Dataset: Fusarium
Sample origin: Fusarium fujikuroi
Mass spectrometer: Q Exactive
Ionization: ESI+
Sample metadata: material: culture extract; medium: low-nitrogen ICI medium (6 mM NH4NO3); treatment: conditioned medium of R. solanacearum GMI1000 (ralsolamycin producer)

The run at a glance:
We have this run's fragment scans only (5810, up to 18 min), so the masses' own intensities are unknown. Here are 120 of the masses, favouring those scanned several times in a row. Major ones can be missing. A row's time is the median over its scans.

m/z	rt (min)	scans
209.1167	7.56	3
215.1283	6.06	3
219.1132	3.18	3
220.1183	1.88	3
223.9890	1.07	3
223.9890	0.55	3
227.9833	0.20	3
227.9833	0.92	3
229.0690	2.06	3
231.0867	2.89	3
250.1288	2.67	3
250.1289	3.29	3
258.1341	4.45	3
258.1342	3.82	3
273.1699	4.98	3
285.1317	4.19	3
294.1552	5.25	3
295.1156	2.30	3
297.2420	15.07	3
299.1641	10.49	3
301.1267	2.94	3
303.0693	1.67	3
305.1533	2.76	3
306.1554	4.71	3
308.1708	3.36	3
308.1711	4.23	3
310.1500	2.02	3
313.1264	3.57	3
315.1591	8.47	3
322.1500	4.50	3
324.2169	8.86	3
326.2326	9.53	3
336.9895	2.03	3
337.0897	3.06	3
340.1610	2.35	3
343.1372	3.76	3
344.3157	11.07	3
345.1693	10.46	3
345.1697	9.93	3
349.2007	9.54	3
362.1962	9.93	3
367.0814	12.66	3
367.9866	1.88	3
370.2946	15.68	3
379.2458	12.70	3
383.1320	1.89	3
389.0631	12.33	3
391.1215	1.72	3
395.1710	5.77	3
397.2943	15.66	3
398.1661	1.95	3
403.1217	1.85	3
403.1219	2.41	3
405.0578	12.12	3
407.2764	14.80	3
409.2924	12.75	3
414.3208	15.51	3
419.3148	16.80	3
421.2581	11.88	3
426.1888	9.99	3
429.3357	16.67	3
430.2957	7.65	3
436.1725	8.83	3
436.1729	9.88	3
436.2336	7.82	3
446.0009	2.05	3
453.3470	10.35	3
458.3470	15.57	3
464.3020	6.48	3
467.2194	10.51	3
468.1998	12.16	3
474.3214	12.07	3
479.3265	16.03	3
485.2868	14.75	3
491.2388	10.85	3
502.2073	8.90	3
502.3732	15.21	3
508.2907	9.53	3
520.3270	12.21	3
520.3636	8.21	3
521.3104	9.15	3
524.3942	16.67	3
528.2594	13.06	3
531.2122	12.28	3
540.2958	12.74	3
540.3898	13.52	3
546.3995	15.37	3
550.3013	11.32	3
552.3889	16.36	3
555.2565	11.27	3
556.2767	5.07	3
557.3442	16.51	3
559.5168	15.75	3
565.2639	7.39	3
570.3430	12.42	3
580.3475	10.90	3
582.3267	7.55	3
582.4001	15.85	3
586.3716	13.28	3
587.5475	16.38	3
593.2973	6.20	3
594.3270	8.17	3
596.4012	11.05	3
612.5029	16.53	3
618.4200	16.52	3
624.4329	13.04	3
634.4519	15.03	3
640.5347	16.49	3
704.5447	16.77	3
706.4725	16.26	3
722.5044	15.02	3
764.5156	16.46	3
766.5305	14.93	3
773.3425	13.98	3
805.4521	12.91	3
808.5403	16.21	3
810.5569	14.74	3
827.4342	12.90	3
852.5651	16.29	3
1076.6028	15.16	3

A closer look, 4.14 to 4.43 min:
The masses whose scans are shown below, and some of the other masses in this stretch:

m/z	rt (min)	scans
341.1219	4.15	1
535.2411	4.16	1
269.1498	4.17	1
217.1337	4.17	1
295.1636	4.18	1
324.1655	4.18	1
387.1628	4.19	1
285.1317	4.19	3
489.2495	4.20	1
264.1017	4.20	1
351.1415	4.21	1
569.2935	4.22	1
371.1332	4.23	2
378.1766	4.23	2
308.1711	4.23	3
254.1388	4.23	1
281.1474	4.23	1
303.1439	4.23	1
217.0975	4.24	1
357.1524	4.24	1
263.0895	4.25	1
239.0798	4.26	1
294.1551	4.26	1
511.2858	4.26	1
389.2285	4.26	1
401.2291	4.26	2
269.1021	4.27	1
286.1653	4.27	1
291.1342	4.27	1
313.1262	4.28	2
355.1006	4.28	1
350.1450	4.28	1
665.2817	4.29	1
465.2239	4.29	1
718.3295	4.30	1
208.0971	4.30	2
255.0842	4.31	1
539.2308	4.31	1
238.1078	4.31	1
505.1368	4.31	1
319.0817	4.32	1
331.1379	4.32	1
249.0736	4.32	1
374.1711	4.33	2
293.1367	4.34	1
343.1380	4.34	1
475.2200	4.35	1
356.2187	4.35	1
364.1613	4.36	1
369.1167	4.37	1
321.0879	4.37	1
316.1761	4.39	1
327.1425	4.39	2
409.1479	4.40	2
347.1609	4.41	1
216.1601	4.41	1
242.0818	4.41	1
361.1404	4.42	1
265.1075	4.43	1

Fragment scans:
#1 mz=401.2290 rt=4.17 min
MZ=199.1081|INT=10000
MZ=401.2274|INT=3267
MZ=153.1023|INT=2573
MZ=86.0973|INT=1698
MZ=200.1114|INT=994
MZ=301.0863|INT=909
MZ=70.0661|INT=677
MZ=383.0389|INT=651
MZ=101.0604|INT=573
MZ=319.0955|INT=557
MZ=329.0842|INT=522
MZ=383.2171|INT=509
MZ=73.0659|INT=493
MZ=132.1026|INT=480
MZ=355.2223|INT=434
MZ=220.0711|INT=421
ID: Ranked ion formulas (unconfirmed): C19H33N2O7+, score 0.68. The first would be C19H32N2O7 as [M+H]+. Assuming C19H33N2O7+: assigned product ions: 199.1081 C9H15N2O3+, 153.1023 C8H13N2O+. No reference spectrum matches.

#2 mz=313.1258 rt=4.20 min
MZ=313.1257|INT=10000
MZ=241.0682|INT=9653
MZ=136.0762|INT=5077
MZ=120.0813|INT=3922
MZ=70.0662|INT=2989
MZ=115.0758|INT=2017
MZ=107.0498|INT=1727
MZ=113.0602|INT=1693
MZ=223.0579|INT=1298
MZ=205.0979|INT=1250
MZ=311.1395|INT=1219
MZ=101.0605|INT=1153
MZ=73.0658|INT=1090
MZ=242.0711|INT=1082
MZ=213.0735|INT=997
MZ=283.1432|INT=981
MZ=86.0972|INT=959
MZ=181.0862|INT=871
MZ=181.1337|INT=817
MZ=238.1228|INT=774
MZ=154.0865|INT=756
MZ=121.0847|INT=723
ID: By mass alone: 136.0762 C8H10NO+, 120.0813 C8H10N+, 115.0758 C6H11O2+, 107.0498 C7H7O+, 70.0662 C4H8N+. Often a marker: 136.0762 (tyrosine immonium), 120.0813 (phenylalanine immonium), 70.0662 (proline immonium); isomers are possible. No formula scored well. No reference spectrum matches.

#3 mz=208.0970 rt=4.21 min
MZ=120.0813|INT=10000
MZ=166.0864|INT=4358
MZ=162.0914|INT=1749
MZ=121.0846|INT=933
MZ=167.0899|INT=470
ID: Neutral losses: C2H2O (ketene) to 166.0864, CH2O2 (formic acid (or H2O + CO)) to 162.0914. Marker ions: 120.0813 phenylalanine immonium. [M+H]+ of N-acetylphenylalanine (C11H13NO3); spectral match. CC(=O)NC(Cc1ccccc1)C(=O)O No standard was run, so an isomer is possible. Compound class: Organic acids and derivatives > Carboxylic acids and derivatives.

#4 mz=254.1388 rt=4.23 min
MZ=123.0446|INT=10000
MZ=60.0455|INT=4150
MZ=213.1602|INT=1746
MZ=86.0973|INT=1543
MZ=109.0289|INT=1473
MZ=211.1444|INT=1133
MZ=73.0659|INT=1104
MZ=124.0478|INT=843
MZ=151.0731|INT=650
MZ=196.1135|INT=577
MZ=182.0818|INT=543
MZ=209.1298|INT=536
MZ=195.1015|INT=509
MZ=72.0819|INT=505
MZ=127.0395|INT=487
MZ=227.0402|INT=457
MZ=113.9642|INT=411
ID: Fragment formulas: 123.0446 C7H7O2+, 60.0455 C2H6NO+. Tentative composition C13H20NO4+.

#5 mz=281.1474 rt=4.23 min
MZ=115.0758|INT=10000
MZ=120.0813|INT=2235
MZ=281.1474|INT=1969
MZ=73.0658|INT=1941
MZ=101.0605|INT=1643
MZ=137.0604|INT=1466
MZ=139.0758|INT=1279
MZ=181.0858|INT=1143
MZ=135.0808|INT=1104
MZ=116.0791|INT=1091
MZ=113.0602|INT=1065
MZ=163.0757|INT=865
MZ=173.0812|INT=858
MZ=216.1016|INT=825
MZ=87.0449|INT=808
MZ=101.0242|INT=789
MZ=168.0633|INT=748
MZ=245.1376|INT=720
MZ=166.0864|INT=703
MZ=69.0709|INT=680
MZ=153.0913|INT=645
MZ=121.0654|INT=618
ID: By mass alone: 115.0758 C6H11O2+, 113.0602 C6H9O2+, 101.0605 C5H9O2+, 87.0449 C4H7O2+, 73.0658 C4H9O+. No formula scored well. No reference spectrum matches.

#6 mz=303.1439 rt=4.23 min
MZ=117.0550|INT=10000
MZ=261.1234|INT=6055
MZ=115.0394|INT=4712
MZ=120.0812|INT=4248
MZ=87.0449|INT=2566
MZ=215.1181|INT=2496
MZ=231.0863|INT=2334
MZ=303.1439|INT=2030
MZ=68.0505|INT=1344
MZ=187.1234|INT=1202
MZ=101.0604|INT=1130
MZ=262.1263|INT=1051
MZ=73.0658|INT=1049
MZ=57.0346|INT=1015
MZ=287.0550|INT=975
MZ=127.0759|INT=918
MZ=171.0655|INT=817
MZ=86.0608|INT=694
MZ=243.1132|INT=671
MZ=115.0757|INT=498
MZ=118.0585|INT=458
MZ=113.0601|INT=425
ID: By mass alone: 120.0812 C8H10N+, 117.0550 C5H9O3+, 115.0394 C5H7O3+, 87.0449 C4H7O2+, 68.0505 C4H6N+. Often a marker: 120.0812 (phenylalanine immonium); isomers are possible. No formula scored well. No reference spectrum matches.

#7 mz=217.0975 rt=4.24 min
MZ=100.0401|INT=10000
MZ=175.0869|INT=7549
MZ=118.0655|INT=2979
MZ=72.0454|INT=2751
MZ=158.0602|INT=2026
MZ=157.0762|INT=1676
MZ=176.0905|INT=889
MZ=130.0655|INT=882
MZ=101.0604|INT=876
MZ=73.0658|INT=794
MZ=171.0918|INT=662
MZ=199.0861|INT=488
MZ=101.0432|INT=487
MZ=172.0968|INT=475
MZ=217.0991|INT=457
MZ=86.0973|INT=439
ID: Mass differences fit C2H2O to 175.0869, C2H4O2 to 157.0762. Tentatively N-Acetyl-beta-oxotryptamine, CC(=O)NCC(=O)c1c[nH]c2ccccc12 (C12H12N2O2, [M+H]+). Likely class: Indoles and derivatives.
Possible structures for C12H12N2O2 [M+H]+ (probability): N-Acetyl-beta-oxotryptamine, CC(=O)NCC(=O)c1c[nH]c2ccccc12 57% | something else 43%

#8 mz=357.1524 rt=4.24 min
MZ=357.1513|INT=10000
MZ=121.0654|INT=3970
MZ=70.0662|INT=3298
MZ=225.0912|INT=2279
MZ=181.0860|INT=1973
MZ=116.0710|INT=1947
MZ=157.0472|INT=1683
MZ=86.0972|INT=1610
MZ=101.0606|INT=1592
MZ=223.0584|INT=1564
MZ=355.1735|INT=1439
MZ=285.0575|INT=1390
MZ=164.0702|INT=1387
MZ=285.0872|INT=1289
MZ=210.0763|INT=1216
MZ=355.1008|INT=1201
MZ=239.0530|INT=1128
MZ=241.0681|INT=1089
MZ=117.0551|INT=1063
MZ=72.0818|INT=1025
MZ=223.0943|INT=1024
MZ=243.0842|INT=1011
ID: By mass alone: 117.0551 C5H9O3+, 116.0710 C5H10NO2+, 101.0606 C5H9O2+, 86.0972 C5H12N+, 70.0662 C4H8N+. Often a marker: 86.0972 (leucine or isoleucine immonium), 70.0662 (proline immonium); isomers are possible. No formula scored well. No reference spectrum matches.

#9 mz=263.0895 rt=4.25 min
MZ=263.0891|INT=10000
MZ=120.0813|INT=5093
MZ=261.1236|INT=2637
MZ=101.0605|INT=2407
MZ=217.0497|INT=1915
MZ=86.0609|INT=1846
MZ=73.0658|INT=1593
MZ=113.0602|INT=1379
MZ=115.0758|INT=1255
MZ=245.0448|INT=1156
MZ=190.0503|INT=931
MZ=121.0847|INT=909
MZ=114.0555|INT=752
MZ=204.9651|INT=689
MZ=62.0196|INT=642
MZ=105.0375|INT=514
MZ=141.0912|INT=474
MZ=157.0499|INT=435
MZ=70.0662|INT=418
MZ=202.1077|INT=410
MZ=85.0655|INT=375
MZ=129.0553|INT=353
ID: By mass alone: 120.0813 C8H10N+, 113.0602 C6H9O2+, 101.0605 C5H9O2+, 86.0609 C4H8NO+, 73.0658 C4H9O+. Often a marker: 120.0813 (phenylalanine immonium); isomers are possible. No formula scored well. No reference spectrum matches.

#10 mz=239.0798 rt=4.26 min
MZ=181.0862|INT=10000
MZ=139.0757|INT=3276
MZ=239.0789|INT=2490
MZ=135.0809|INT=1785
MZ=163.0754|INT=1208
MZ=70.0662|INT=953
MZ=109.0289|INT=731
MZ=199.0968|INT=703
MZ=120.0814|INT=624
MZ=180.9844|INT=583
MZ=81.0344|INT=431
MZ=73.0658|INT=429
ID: Elutes with scan 7, and together they fit one molecule, C12H12N2O2, as [M+H]+ there and [M+Na]+ here. So this ion is probably C12H12N2NaO2+.

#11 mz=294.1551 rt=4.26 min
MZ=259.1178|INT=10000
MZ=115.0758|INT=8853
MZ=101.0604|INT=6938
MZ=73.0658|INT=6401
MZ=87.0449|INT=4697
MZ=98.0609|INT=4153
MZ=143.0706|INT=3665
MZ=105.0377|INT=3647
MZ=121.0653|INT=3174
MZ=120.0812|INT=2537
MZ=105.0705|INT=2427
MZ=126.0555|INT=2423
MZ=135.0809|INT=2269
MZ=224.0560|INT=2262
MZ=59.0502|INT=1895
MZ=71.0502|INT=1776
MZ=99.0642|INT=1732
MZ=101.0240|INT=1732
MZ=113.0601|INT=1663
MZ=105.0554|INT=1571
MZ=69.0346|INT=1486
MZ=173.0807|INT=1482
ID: Fragments: 259.1178 C12H19O6+, 115.0758 C6H11O2+, 101.0604 C5H9O2+. Ion formula C12H24NO7+; adduct and structure open.

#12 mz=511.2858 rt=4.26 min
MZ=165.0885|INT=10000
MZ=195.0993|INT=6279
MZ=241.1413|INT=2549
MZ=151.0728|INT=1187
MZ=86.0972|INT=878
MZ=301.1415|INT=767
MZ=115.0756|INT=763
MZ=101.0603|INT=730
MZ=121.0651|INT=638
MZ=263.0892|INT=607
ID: By mass alone: 101.0603 C5H9O2+, 86.0972 C5H12N+. No formula scored well. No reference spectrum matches.

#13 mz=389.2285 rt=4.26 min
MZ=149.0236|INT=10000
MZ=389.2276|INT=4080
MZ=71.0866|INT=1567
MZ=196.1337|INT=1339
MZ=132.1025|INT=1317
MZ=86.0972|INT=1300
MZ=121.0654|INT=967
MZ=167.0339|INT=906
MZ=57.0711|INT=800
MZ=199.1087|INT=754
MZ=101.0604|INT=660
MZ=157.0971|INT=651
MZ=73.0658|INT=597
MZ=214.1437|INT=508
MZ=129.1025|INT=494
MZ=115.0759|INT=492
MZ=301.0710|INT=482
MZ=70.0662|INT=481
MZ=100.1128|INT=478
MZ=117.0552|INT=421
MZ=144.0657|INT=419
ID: By mass alone: 132.1025 C6H14NO2+, 101.0604 C5H9O2+, 86.0972 C5H12N+, 73.0658 C4H9O+, 71.0866 C5H11+. No formula scored well. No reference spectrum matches.

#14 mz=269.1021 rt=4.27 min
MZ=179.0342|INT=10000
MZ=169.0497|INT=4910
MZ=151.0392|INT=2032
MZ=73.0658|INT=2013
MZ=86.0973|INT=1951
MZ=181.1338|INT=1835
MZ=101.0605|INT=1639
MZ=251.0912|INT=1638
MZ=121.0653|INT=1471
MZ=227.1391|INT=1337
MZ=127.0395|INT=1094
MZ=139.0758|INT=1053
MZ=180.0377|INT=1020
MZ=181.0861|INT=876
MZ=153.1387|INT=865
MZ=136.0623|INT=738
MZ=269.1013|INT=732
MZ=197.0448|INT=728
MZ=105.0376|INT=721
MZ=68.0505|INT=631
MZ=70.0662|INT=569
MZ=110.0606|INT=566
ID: Best formula C13H16O6 as [M+H]+; not identified further.

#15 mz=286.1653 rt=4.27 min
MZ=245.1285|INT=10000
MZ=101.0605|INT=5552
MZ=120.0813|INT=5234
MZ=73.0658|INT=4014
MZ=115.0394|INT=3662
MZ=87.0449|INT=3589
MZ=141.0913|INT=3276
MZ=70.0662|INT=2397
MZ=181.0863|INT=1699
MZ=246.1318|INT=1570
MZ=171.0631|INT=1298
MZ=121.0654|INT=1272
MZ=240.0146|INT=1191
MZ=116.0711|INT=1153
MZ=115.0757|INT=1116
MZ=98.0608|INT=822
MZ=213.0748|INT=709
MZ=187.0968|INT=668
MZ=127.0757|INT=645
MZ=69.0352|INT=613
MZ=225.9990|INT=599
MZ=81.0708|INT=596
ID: By mass alone: 120.0813 C8H10N+, 115.0394 C5H7O3+, 101.0605 C5H9O2+, 87.0449 C4H7O2+, 73.0658 C4H9O+. Often a marker: 120.0813 (phenylalanine immonium); isomers are possible. No formula scored well. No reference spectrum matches.

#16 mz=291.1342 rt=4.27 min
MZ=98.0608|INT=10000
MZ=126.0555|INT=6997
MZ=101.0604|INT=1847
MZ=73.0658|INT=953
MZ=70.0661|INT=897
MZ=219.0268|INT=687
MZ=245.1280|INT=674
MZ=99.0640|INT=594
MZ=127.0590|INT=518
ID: Fragments: 126.0555 C6H8NO2+, 101.0604 C5H9O2+, 98.0608 C5H8NO+. C15H19N2O4+; most likely C15H18N2O4 as [M+H]+. No structure assigned. Likely class: Carboxylic acids and derivatives.
Possible structures for C15H18N2O4 [M+H]+ (probability): O=CN1CCCC1C(=O)NC(Cc1ccccc1)C(=O)O (in silico) 13% | O=C(CN1CCCC1=O)NC(Cc1ccccc1)C(=O)O 5% | something else 82%

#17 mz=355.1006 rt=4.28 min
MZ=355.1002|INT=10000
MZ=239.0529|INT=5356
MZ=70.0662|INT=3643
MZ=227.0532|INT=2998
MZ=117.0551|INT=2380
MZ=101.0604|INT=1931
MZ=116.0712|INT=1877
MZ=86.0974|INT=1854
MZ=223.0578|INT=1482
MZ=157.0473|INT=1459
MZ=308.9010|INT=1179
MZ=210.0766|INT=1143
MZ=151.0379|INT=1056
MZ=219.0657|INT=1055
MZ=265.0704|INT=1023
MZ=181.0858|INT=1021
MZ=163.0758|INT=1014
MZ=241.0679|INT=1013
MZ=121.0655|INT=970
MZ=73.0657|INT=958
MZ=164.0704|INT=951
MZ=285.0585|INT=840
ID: By mass alone: 117.0551 C5H9O3+, 116.0712 C5H10NO2+, 101.0604 C5H9O2+, 86.0974 C5H12N+, 70.0662 C4H8N+. Often a marker: 86.0974 (leucine or isoleucine immonium), 70.0662 (proline immonium); isomers are possible. No formula scored well. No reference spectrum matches.

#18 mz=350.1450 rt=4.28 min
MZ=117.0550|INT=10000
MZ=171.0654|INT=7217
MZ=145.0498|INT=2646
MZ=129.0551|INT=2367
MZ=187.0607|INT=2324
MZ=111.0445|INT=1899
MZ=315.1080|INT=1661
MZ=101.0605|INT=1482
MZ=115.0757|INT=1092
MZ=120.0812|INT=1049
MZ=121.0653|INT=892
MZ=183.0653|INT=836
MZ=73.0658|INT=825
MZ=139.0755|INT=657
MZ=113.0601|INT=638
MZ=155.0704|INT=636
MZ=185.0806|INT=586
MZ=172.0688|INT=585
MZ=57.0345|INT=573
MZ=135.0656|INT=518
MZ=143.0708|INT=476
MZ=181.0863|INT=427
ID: Mass differences fit H2O + NH3 to 315.1080. By mass alone: 129.0551 C6H9O3+, 117.0550 C5H9O3+, 115.0757 C6H11O2+, 111.0445 C6H7O2+, 101.0605 C5H9O2+. Ranked ion formulas (unconfirmed): C15H28NO4S2+, score 0.11. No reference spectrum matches.

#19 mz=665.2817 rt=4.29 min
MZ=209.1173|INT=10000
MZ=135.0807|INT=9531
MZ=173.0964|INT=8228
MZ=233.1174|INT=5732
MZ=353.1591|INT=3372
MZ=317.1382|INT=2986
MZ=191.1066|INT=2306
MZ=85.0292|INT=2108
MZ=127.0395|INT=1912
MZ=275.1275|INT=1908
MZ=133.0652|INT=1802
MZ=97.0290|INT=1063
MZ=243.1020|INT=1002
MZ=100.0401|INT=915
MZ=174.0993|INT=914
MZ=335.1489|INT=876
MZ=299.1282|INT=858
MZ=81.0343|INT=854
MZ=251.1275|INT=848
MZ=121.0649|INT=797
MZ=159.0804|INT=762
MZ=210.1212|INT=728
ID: By mass alone: 127.0395 C6H7O3+, 100.0401 C4H6NO2+, 97.0290 C5H5O2+, 85.0292 C4H5O2+, 81.0343 C5H5O+. Ranked ion formulas (unconfirmed): C33H45O14+, score 0.48. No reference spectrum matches.

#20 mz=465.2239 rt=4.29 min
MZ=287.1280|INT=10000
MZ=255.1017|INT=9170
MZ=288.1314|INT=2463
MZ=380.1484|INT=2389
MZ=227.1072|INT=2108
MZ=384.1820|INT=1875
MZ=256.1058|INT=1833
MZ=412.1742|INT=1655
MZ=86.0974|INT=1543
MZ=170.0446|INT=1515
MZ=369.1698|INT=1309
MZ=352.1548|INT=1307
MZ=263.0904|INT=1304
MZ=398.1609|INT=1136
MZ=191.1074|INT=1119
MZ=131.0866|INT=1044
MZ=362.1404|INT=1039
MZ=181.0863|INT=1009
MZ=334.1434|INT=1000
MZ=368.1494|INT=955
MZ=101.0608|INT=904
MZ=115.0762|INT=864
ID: Assigned ions: 287.1280 C17H19O4+, 255.1017 C16H15O3+. Tentative composition C23H33N2O8+.

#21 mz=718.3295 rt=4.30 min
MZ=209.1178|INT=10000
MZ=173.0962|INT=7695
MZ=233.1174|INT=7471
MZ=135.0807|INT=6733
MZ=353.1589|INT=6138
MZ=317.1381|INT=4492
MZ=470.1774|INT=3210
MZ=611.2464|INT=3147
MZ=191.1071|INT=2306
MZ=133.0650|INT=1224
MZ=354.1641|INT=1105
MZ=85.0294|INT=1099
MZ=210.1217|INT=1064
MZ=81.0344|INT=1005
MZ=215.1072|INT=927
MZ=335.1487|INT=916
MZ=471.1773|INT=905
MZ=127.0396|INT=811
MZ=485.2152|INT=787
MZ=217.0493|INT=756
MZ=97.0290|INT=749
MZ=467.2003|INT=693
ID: By mass alone: 127.0396 C6H7O3+, 97.0290 C5H5O2+, 85.0294 C4H5O2+, 81.0344 C5H5O+. Ranked ion formulas (unconfirmed): C33H52NO16+, score 0.36. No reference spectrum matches.

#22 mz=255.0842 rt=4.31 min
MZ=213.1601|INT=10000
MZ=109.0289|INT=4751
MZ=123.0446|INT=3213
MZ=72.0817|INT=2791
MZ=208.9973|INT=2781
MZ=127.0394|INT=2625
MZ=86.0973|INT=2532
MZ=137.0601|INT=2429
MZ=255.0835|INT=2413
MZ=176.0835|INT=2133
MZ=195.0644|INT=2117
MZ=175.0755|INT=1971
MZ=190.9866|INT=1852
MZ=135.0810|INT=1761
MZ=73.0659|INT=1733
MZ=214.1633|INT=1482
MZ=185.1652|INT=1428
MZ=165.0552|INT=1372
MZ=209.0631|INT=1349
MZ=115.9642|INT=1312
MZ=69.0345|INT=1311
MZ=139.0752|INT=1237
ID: Mass differences fit C2H4O2 to 195.0644. By mass alone: 127.0394 C6H7O3+, 73.0659 C4H9O+, 69.0345 C4H5O+. No formula scored well. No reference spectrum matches.

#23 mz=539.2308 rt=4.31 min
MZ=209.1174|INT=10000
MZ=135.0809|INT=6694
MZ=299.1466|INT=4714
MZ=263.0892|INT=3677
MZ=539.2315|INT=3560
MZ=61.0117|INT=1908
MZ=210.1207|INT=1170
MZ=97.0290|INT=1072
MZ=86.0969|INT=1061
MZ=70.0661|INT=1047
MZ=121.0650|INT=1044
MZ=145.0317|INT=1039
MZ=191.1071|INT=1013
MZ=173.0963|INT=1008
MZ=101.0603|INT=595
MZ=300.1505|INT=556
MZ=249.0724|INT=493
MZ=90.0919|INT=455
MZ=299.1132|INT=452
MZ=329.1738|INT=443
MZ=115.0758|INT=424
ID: By mass alone: 101.0603 C5H9O2+, 97.0290 C5H5O2+, 86.0969 C5H12N+, 70.0661 C4H8N+. No formula scored well. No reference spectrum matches.

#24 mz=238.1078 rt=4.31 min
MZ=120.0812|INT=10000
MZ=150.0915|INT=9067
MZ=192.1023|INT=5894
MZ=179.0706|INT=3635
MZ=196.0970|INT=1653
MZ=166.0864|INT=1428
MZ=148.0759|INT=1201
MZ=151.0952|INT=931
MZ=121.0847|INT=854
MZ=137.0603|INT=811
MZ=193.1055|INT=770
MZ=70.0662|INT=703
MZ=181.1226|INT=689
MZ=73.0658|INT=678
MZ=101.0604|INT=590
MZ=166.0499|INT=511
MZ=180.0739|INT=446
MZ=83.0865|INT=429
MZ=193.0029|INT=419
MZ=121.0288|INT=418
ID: Mass differences fit C2H2O to 196.0970, CH2O2 to 192.1023. Assigned ions: 192.1023 C11H14NO2+, 179.0706 C10H11O3+, 150.0915 C9H12NO+, 120.0812 C8H10N+. [M+H]+ of C12H15NO4; a weak lead is N-Acetyl-O-methyltyrosine, COc1ccc(CC(NC(C)=O)C(=O)O)cc1 or something close to it. Likely class: Carboxylic acids and derivatives.
Possible structures for C12H15NO4 [M+H]+ (probability): N-Acetyl-O-methyltyrosine, COc1ccc(CC(NC(C)=O)C(=O)O)cc1 44% | something else 56%

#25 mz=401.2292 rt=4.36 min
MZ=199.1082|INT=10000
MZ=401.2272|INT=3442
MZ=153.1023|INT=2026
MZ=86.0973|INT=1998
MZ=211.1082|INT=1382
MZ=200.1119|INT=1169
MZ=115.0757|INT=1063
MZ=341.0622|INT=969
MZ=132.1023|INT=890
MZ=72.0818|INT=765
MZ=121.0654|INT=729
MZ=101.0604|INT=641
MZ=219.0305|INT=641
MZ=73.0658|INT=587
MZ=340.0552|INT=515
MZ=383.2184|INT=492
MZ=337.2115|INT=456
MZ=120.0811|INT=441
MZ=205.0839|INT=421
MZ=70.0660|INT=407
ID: Ranked ion formulas (unconfirmed): C19H33N2O7+, score 0.53. The first would be C19H32N2O7 as [M+H]+. Assuming C19H33N2O7+: assigned product ions: 199.1082 C9H15N2O3+, 153.1023 C8H13N2O+. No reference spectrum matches.

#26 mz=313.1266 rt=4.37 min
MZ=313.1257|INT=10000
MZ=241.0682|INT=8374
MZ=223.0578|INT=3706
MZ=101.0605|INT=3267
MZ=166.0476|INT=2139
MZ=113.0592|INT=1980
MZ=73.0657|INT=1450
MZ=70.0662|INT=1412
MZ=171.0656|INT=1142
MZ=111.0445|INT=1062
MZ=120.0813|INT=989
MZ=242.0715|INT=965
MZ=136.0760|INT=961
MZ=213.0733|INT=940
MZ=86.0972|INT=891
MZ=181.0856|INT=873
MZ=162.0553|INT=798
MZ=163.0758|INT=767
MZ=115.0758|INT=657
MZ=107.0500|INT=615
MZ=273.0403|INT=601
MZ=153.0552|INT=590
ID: Mass differences fit C5H8O4 to 181.0856. By mass alone: 120.0813 C8H10N+, 111.0445 C6H7O2+, 101.0605 C5H9O2+, 73.0657 C4H9O+, 70.0662 C4H8N+. Often a marker: 70.0662 (proline immonium); isomers are possible. No formula scored well. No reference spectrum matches.

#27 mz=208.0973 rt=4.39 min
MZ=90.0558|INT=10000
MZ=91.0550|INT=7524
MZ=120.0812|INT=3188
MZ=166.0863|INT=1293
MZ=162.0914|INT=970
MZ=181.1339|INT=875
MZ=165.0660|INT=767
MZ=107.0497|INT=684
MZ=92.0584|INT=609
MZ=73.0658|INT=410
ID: Mass differences fit C2H2O to 166.0863. Peaks explained: 166.0863 C9H12NO2+, 120.0812 C8H10N+, 91.0550 C7H7+, 90.0558 C3H8NO2+. Tentative composition C11H14NO3+.
Possible structures for C11H13NO3 [M+H]+ (probability): phenylacetylalanine, CC(NC(=O)Cc1ccccc1)C(=O)O 10% | something else 90%

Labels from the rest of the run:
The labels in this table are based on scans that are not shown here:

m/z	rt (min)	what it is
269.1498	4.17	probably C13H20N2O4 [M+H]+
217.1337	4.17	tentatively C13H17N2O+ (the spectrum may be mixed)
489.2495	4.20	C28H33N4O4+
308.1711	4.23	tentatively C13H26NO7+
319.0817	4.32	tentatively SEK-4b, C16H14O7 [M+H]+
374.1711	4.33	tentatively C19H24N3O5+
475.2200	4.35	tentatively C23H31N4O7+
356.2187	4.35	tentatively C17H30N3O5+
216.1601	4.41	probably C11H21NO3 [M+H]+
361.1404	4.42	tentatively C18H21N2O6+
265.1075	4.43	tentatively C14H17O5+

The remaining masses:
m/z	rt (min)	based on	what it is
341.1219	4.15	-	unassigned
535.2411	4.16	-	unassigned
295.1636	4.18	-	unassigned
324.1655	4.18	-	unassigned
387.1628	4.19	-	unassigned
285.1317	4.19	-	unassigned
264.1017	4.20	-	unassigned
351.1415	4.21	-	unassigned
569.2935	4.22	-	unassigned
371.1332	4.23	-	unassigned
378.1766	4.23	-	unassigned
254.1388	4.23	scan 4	tentatively C13H20NO4+
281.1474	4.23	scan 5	unassigned
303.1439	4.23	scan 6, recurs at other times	unassigned (perhaps background, or a peak's tail)
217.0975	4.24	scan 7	tentatively N-Acetyl-beta-oxotryptamine, C12H12N2O2 [M+H]+
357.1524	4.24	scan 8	unassigned
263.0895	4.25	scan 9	unassigned
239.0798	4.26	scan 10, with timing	probably [M+Na]+ of the molecule that gives 217.0975 (tentatively N-Acetyl-beta-oxotryptamine)
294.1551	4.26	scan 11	C12H24NO7+
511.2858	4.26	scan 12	unassigned
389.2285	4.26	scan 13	unassigned
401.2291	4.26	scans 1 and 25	unassigned
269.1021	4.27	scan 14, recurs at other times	probably C13H16O6 [M+H]+ (perhaps background, or a peak's tail)
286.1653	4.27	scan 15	unassigned
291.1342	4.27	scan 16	probably C15H18N2O4 [M+H]+
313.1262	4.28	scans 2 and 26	unassigned
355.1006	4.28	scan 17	unassigned
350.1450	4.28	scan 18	unassigned
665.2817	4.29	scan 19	unassigned
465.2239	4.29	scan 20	tentatively C23H33N2O8+
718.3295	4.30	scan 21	unassigned
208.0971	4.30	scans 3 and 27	putatively N-acetylphenylalanine, C11H13NO3 [M+H]+
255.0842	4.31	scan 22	unassigned
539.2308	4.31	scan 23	unassigned
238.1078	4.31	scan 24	tentatively N-Acetyl-O-methyltyrosine or an isomer, C12H15NO4 [M+H]+
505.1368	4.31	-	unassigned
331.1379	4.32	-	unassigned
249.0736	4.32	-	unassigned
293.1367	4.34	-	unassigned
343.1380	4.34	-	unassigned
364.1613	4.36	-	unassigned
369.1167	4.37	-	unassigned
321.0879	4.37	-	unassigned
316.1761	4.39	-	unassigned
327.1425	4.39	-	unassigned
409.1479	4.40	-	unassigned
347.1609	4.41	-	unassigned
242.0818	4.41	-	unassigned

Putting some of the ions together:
- At 4.24 min, 2 masses probably come from one molecule, tentatively N-Acetyl-beta-oxotryptamine (C12H12N2O2): 217.0975 [M+H]+ and 239.0798 [M+Na]+.